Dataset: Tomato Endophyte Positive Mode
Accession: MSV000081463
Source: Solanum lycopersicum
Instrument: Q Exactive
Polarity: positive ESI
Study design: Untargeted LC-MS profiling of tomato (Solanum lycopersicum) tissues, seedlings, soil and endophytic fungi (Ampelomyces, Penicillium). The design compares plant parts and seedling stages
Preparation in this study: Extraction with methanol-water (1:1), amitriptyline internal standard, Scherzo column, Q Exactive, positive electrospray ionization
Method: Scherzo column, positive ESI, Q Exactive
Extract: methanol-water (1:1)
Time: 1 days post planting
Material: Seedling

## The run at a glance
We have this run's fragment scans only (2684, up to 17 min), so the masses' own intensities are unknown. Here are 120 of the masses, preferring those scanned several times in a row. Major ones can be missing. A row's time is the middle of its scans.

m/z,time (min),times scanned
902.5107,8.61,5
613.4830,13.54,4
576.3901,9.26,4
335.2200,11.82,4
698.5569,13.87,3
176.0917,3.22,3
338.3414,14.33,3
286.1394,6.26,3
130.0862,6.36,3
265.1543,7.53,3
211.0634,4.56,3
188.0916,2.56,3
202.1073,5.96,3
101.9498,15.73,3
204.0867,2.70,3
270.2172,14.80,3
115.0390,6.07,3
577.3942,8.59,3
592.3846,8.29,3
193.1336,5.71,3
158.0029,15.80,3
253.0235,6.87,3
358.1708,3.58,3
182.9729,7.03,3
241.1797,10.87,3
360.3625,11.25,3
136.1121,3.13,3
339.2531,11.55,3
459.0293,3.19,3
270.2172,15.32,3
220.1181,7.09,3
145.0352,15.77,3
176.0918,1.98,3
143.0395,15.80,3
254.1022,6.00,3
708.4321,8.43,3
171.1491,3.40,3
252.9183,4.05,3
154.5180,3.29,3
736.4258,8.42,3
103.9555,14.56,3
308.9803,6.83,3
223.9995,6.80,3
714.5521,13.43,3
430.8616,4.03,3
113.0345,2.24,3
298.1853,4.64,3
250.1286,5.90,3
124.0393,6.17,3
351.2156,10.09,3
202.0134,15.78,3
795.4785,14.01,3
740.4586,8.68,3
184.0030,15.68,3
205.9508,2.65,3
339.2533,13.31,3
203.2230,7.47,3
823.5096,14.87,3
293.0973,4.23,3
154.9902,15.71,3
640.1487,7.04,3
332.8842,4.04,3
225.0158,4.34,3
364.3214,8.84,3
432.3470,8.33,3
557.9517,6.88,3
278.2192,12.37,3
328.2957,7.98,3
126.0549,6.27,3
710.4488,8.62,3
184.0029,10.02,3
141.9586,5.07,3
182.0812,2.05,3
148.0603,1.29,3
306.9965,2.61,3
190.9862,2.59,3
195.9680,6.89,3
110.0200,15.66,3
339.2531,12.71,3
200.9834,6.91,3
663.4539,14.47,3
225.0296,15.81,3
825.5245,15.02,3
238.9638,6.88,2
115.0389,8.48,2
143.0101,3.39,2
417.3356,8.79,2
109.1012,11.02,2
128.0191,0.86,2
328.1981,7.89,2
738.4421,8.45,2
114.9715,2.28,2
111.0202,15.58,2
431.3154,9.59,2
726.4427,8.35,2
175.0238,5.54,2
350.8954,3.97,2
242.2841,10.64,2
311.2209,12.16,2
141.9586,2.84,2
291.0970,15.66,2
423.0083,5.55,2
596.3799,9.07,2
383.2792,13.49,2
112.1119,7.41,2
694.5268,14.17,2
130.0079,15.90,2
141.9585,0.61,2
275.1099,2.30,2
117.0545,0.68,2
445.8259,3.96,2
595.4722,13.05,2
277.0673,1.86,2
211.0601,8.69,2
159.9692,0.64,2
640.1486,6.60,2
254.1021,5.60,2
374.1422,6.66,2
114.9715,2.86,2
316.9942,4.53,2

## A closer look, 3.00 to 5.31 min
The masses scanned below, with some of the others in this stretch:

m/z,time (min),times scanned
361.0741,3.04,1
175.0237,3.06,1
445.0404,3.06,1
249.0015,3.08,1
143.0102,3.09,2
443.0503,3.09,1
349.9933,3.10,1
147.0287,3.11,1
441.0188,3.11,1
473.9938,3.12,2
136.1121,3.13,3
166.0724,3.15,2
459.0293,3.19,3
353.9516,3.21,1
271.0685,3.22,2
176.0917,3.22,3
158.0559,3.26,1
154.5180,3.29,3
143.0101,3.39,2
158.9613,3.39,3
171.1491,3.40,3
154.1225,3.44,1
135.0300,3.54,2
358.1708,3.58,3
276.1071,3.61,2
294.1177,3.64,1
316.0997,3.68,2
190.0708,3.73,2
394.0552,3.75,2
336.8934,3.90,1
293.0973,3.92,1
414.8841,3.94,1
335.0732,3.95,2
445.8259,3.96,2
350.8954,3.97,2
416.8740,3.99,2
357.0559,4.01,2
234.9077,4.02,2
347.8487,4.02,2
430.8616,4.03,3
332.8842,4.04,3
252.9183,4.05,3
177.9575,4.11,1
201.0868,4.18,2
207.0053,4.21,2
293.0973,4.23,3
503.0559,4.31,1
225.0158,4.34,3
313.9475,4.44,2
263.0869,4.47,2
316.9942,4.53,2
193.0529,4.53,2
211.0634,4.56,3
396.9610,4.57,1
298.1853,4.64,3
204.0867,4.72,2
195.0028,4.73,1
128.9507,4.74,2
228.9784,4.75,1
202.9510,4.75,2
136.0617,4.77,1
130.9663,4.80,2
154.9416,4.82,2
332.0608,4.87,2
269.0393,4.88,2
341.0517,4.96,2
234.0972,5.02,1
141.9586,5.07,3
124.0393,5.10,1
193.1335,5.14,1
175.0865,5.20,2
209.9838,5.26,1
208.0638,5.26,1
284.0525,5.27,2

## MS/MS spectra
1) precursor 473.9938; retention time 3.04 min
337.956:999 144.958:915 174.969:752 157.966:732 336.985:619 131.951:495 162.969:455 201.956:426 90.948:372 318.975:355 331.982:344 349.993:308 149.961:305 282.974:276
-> Reads as inorganic or metal-containing ion.

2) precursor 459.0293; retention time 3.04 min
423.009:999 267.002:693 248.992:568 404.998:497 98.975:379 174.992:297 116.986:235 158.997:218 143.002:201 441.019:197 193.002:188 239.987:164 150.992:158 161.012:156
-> Formula only (level 4): C10H20O16P2, [M+H]+.
Assigned peaks: m/z 441.019 C10H19O15P2+ | m/z 423.009 C10H17O14P2+ | m/z 404.998 C10H15O13P2+ | m/z 267.002 C4H13O9P2+ | m/z 248.992 C4H11O8P2+ | m/z 193.002 C2H11O6P2+ | m/z 174.992 C2H9O5P2+ | m/z 161.012 C2H11O4P2+ | m/z 158.997 C2H9O4P2+ | m/z 143.002 C2H9O3P2+ | m/z 116.986 H7O3P2+

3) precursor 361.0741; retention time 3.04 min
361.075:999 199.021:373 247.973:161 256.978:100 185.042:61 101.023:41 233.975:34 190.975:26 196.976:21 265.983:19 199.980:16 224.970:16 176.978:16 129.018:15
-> Tentatively ascorbyl glucoside, O=C1OC(C(O)CO)C(O)=C1OC1OC(CO)C(O)C(O)C1O or a related isomer (C12H18O11, [M+Na]+).
Assigned peaks: m/z 361.075 C12H18NaO11+ (precursor) | m/z 199.021 C6H8NaO6+ | m/z 185.042 C6H10NaO5+ | m/z 129.018 C5H5O4+ | m/z 101.023 C4H5O3+

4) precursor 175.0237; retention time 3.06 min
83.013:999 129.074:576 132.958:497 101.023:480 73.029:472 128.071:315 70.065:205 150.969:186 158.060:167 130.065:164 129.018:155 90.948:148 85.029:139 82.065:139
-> Losses from the precursor: CH2O2 to 129.018, C2H2O3 to 101.023. Low-mass fragments fit 101.023 C4H5O3+, 85.029 C4H5O2+, 83.013 C4H3O2+, 73.029 C3H5O2+. No confident formula. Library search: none.

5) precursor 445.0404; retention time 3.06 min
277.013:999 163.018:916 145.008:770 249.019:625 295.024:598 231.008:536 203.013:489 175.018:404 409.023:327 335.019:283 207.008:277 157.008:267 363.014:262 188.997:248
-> Candidate ion formulas, none certain: C12H19N2O12P2+, score 0.76; C15H18NaO12S+, score 0.23. If right, neutral C12H18N2O12P2, [M+H]+. If C12H19N2O12P2+: assigned ions: 363.014 C11H13N2O8P2+, 335.019 C10H13N2O7P2+, 295.024 C8H13N2O6P2+, 277.013 C8H11N2O5P2+, 249.019 C7H11N2O4P2+, 231.008 C7H9N2O3P2+, 207.008 C5H9N2O3P2+. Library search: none.

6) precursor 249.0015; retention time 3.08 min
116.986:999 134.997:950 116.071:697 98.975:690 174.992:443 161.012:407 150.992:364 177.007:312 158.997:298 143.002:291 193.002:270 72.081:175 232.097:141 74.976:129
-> No confident formula. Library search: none.

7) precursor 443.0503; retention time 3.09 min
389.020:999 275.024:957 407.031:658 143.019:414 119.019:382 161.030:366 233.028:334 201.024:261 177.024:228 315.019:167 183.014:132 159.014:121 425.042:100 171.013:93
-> Losses from the precursor: 3 H2O to 389.020. Candidate ion formulas, none certain: C18H14F3N2O6S+, score 0.18. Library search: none.

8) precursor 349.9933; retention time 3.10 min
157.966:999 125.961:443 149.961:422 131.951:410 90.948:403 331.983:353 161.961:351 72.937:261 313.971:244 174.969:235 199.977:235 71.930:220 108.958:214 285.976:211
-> Reads as inorganic or metal-containing ion.

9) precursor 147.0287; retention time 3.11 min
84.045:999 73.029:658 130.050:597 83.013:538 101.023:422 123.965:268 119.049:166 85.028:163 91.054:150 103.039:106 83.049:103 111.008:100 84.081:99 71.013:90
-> The ion is C5H7O5+. Possibly formed in the source.

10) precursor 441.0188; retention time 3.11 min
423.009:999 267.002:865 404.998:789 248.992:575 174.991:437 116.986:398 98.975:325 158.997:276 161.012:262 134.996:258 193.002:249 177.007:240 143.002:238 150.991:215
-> Elutes with scan 2, and together they fit one molecule, C10H20O16P2, as [M+H]+ there and [M+H-H2O]+ here. From this scan alone: Losses from the precursor: H2O to 423.009, 2 H2O to 404.998. Candidate ion formulas, none certain: C15H15NaO12P+, score 0.20; C11H13N4O13S+, score 0.14. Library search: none.

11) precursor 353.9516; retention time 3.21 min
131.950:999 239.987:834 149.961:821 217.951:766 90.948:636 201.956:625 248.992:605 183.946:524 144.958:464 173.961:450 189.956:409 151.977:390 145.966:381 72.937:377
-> Reads as inorganic or metal-containing ion.

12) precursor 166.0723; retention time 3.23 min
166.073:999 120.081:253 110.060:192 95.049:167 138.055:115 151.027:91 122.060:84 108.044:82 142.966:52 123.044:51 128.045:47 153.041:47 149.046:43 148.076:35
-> Likely formula C6H7N5O ([M+H]+, ion C6H8N5O+).

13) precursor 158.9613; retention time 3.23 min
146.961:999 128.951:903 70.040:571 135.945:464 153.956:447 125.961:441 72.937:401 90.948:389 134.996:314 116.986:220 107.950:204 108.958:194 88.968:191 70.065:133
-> Reads as salt cluster ion.

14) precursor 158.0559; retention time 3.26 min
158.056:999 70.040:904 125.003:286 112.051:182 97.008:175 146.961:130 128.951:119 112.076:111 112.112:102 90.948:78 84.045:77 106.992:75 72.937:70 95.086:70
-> Likely formula C5H7N3O3 ([M+H]+, ion C5H8N3O3+).
Assigned peaks: m/z 158.056 C5H8N3O3+ (precursor) | m/z 112.051 C4H6N3O+ | m/z 84.045 C4H6NO+
Structure candidates for C5H7N3O3 [M+H]+, most likely first: 2-hydroxy-3-(1,2,4-triazol-1-yl)propanoic acid, O=C(O)C(O)Cn1cncn1: 0.21 | something else: 0.79

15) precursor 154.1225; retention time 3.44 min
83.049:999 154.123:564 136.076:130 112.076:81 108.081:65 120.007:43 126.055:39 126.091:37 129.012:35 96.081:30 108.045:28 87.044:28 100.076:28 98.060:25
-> The ion is C9H16NO+.
Assigned peaks: m/z 154.123 C9H16NO+ (precursor) | m/z 112.076 C6H10NO+ | m/z 108.081 C7H10N+ | m/z 83.049 C5H7O+

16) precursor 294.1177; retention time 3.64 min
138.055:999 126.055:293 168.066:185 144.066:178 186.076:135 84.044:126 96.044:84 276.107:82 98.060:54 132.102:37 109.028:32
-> Level 2: N-Acetylmuramic Acid | C11H19NO8 | [M+H]+ | CC(=O)NC1C(O)OC(CO)C(O)C1OC(C)C(=O)O. Belongs to Organic oxygen compounds > Organooxygen compounds.
Assigned peaks: m/z 276.107 C11H18NO7+ | m/z 186.076 C8H12NO4+ | m/z 168.066 C8H10NO3+ | m/z 144.066 C6H10NO3+ | m/z 138.055 C7H8NO2+ | m/z 126.055 C6H8NO2+ | m/z 109.028 C6H5O2+ | m/z 98.060 C5H8NO+ | m/z 96.044 C5H6NO+ | m/z 84.044 C4H6NO+

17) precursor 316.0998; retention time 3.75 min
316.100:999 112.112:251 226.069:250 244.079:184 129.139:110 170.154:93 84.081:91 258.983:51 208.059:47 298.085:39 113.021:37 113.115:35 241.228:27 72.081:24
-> Comes out with scan 16, and the two masses fit one molecule, C11H19NO8, as [M+H]+ there and [M+Na]+ here. [M+Na]+ of C11H19NO8, probably N-Acetylmuramic Acid, CC(=O)NC1C(O)OC(CO)C(O)C1OC(C)C(=O)O. Likely class: Organooxygen compounds.
Assigned peaks: m/z 316.100 C11H19NNaO8+ (precursor) | m/z 244.079 C8H15NNaO6+ | m/z 226.069 C8H13NNaO5+ | m/z 208.059 C8H11NNaO4+ | m/z 113.021 C3H6NaO3+ | m/z 112.112 C7H14N+ | m/z 84.081 C5H10N+ | m/z 72.081 C4H10N+
Structure candidates for C11H19NO8 [M+Na]+, most likely first: N-Acetylmuramic Acid, CC(=O)NC1C(O)OC(CO)C(O)C1OC(C)C(=O)O: 0.87 | something else: 0.13

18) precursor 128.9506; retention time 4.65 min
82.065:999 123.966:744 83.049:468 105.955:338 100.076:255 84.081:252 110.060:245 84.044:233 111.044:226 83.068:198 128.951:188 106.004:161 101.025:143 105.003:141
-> No confident formula. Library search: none.

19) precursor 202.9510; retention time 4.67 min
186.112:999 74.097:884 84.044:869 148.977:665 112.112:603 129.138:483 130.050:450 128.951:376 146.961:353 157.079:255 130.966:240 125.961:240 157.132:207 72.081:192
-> Reads as iron adduct ion (FeC4H5NO5+). This scan alone may not settle the call.

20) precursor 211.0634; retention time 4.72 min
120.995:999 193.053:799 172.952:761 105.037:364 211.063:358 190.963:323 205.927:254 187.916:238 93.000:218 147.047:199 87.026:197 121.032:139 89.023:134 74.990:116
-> Likely formula C7H14O5S ([M+H]+, ion C7H15O5S+).
Assigned peaks: m/z 211.063 C7H15O5S+ (precursor) | m/z 193.053 C7H13O4S+ | m/z 147.047 C6H11O2S+ | m/z 121.032 C4H9O2S+ | m/z 120.995 C3H5O3S+ | m/z 105.037 C4H9OS+ | m/z 93.000 C2H5O2S+ | m/z 89.023 C3H5O3+ | m/z 87.026 C4H7S+ | m/z 74.990 C2H3OS+

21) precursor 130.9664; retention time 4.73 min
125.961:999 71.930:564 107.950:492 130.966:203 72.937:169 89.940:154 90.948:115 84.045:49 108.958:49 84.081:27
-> Reads as inorganic or metal-containing ion.

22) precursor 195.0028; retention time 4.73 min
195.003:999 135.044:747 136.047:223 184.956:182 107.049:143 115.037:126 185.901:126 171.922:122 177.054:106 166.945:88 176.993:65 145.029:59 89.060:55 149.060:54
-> Reads as calcium adduct ion (CaC7H9NOS+).

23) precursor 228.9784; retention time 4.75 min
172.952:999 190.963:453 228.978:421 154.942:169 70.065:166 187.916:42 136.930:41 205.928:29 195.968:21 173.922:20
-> Reads as inorganic or metal-containing ion.

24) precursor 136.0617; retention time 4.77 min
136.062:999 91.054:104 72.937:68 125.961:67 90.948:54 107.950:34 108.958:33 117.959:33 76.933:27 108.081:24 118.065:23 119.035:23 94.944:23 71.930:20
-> Ion formula probably C5H6N5+.

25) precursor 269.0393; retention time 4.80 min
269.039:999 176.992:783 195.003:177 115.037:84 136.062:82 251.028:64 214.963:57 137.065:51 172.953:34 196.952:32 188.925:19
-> [M+Na]+ of C6H15O8P; best candidate, uncertain: glycero-3-phospho-(1'-glycerol), O=P(O)(OCC(O)CO)OCC(O)CO.
Assigned peaks: m/z 269.039 C6H15NaO8P+ (precursor) | m/z 251.028 C6H13NaO7P+ | m/z 195.003 C3H9NaO6P+ | m/z 176.992 C3H7NaO5P+ | m/z 115.037 C3H8NaO3+
Structure candidates for C6H15O8P [M+Na]+, most likely first: glycero-3-phospho-(1'-glycerol), O=P(O)(OCC(O)CO)OCC(O)CO: 0.50 | bis(1,3-dihydroxypropan-2-yl) hydrogen phosphate, O=P(O)(OC(CO)CO)OC(CO)CO: 0.07 | O=P(O)(OCC(O)CO)OC(CO)CO: 0.04 | something else: 0.39

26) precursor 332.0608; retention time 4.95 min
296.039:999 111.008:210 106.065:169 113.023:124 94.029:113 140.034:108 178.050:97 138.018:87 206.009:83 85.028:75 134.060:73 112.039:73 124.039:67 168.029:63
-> The ion is C12H14NO10+.
Assigned peaks: m/z 296.039 C12H10NO8+ | m/z 178.050 C9H8NO3+ | m/z 168.029 C7H6NO4+ | m/z 140.034 C6H6NO3+ | m/z 138.018 C6H4NO3+ | m/z 134.060 C8H8NO+ | m/z 124.039 C6H6NO2+ | m/z 113.023 C5H5O3+ | m/z 112.039 C5H6NO2+ | m/z 111.008 C5H3O3+ | m/z 106.065 C7H8N+ | m/z 94.029 C5H4NO+ | m/z 85.028 C4H5O2+

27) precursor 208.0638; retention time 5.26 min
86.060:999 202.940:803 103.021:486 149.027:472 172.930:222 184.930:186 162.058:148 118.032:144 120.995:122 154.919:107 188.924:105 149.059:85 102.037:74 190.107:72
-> Likely formula C7H13NO4S ([M+H]+, ion C7H14NO4S+). Likely class: Carboxylic acids and derivatives.
Assigned peaks: m/z 162.058 C6H12NO2S+ | m/z 149.027 C5H9O3S+ | m/z 120.995 C3H5O3S+ | m/z 118.032 C4H8NOS+ | m/z 103.021 C4H7OS+ | m/z 102.037 C4H8NS+ | m/z 86.060 C4H8NO+
Structure candidates for C7H13NO4S [M+H]+, most likely first: CC(=O)NCCSCC(O)C(=O)O (in silico): 0.17 | S-(2-Hydroxyethyl)-N-acetyl-cysteine, CC(=O)NC(CSCCO)C(=O)O: 0.04 | something else: 0.79

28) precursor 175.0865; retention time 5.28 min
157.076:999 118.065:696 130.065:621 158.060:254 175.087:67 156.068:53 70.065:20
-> Likely formula C10H10N2O ([M+H]+, ion C10H11N2O+).
Assigned peaks: m/z 175.087 C10H11N2O+ (precursor) | m/z 158.060 C10H8NO+ | m/z 157.076 C10H9N2+ | m/z 130.065 C9H8N+ | m/z 118.065 C8H8N+
Structure candidates for C10H10N2O [M+H]+, most likely first: 2-amino-1-(1H-indol-3-yl)ethanone, NCC(=O)c1c[nH]c2ccccc12: 0.33 | something else: 0.67

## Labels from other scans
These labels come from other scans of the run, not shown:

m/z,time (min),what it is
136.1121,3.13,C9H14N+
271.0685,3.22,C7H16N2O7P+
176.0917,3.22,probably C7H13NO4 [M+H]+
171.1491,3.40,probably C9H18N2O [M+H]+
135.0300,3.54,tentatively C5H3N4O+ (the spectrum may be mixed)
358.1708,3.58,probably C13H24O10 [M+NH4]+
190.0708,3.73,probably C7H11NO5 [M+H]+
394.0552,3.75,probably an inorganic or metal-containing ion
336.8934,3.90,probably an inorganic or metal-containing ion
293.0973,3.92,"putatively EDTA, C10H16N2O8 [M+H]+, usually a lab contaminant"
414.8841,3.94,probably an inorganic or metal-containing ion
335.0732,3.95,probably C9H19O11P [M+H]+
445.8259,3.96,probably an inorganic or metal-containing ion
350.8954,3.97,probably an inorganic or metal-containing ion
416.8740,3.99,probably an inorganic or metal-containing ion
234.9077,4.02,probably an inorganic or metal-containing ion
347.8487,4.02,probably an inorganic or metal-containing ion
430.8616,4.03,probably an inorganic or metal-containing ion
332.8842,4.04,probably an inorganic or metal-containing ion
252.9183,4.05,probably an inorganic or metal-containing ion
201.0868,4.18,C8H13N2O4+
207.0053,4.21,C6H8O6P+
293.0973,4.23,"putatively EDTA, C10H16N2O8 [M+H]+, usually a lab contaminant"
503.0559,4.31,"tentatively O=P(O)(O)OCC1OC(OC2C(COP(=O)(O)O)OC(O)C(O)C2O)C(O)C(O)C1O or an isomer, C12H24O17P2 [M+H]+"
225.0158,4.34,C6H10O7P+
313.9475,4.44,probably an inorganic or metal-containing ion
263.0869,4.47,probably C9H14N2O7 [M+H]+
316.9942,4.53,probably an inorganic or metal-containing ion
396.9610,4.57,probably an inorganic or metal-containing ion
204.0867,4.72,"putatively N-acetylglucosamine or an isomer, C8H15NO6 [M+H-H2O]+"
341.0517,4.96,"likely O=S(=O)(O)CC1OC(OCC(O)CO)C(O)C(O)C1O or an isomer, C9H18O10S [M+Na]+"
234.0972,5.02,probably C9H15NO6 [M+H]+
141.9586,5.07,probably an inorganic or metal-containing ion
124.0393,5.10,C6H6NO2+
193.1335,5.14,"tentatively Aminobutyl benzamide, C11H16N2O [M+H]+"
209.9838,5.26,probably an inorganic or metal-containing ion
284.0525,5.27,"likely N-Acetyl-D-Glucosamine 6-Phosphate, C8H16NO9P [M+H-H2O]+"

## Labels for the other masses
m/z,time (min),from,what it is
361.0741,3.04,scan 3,"tentatively ascorbyl glucoside or an isomer, C12H18O11 [M+Na]+"
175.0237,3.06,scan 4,unknown
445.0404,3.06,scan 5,unknown
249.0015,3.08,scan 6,unknown
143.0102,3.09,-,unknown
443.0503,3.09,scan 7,unknown
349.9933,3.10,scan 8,probably an inorganic or metal-containing ion
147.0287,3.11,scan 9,probably C5H7O5+
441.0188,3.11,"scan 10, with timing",probably [M+H-H2O]+ of the molecule that gives 459.0293 (C10H20O16P2)
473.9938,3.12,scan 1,probably an inorganic or metal-containing ion
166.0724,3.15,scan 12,probably C6H7N5O [M+H]+
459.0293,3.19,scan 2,probably C10H20O16P2 [M+H]+
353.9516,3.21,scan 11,probably an inorganic or metal-containing ion
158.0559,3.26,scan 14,probably C5H7N3O3 [M+H]+
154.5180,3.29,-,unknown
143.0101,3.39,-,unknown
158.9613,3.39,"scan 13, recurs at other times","probably a salt cluster ion (perhaps background, or a peak's tail)"
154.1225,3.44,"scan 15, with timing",probably [M+H-NH3]+ of the molecule that gives 171.1491 (C9H18N2O)
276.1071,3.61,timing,probably [M+H-H2O]+ of the molecule that gives 294.1177 (putatively N-Acetylmuramic Acid)
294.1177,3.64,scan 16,"putatively N-Acetylmuramic Acid, C11H19NO8 [M+H]+"
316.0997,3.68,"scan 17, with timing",probably [M+Na]+ of the molecule that gives 294.1177 (putatively N-Acetylmuramic Acid)
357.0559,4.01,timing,probably [M+Na]+ of the molecule that gives 335.0732 (C9H19O11P)
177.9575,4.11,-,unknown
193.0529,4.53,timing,probably [M+H-H2O]+ of the molecule that gives 211.0634 (C7H14O5S)
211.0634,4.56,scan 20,probably C7H14O5S [M+H]+
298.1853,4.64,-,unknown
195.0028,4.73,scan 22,probably a calcium adduct ion
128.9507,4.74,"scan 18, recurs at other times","unknown (perhaps background, or a peak's tail)"
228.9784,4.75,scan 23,probably an inorganic or metal-containing ion
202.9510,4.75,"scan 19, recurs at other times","probably an iron adduct ion (perhaps background, or a peak's tail)"
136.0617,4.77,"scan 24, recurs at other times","tentatively C5H6N5+ (perhaps background, or a peak's tail)"
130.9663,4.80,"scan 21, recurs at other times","probably an inorganic or metal-containing ion (perhaps background, or a peak's tail)"
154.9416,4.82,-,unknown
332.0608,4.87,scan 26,C12H14NO10+
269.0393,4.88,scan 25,"tentatively glycero-3-phospho-(1'-glycerol), C6H15O8P [M+Na]+"
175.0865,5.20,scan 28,probably C10H10N2O [M+H]+
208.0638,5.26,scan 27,probably C7H13NO4S [M+H]+

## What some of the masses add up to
- At 3.19 min, 2 masses probably come from one molecule, C10H20O16P2: 459.0293 [M+H]+ and 441.0188 [M+H-H2O]+.
- At 3.40 min, 2 masses probably come from one molecule, C9H18N2O: 171.1491 [M+H]+ and 154.1225 [M+H-NH3]+.
- At 3.64 min, 3 masses probably come from one molecule, putatively N-Acetylmuramic Acid (C11H19NO8): 294.1177 [M+H]+, 316.0997 [M+Na]+ and 276.1071 [M+H-H2O]+.
- At 3.95 min, 2 masses probably come from one molecule, C9H19O11P: 335.0732 [M+H]+ and 357.0559 [M+Na]+.
- At 4.56 min, 2 masses probably come from one molecule, C7H14O5S: 211.0634 [M+H]+ and 193.0529 [M+H-H2O]+.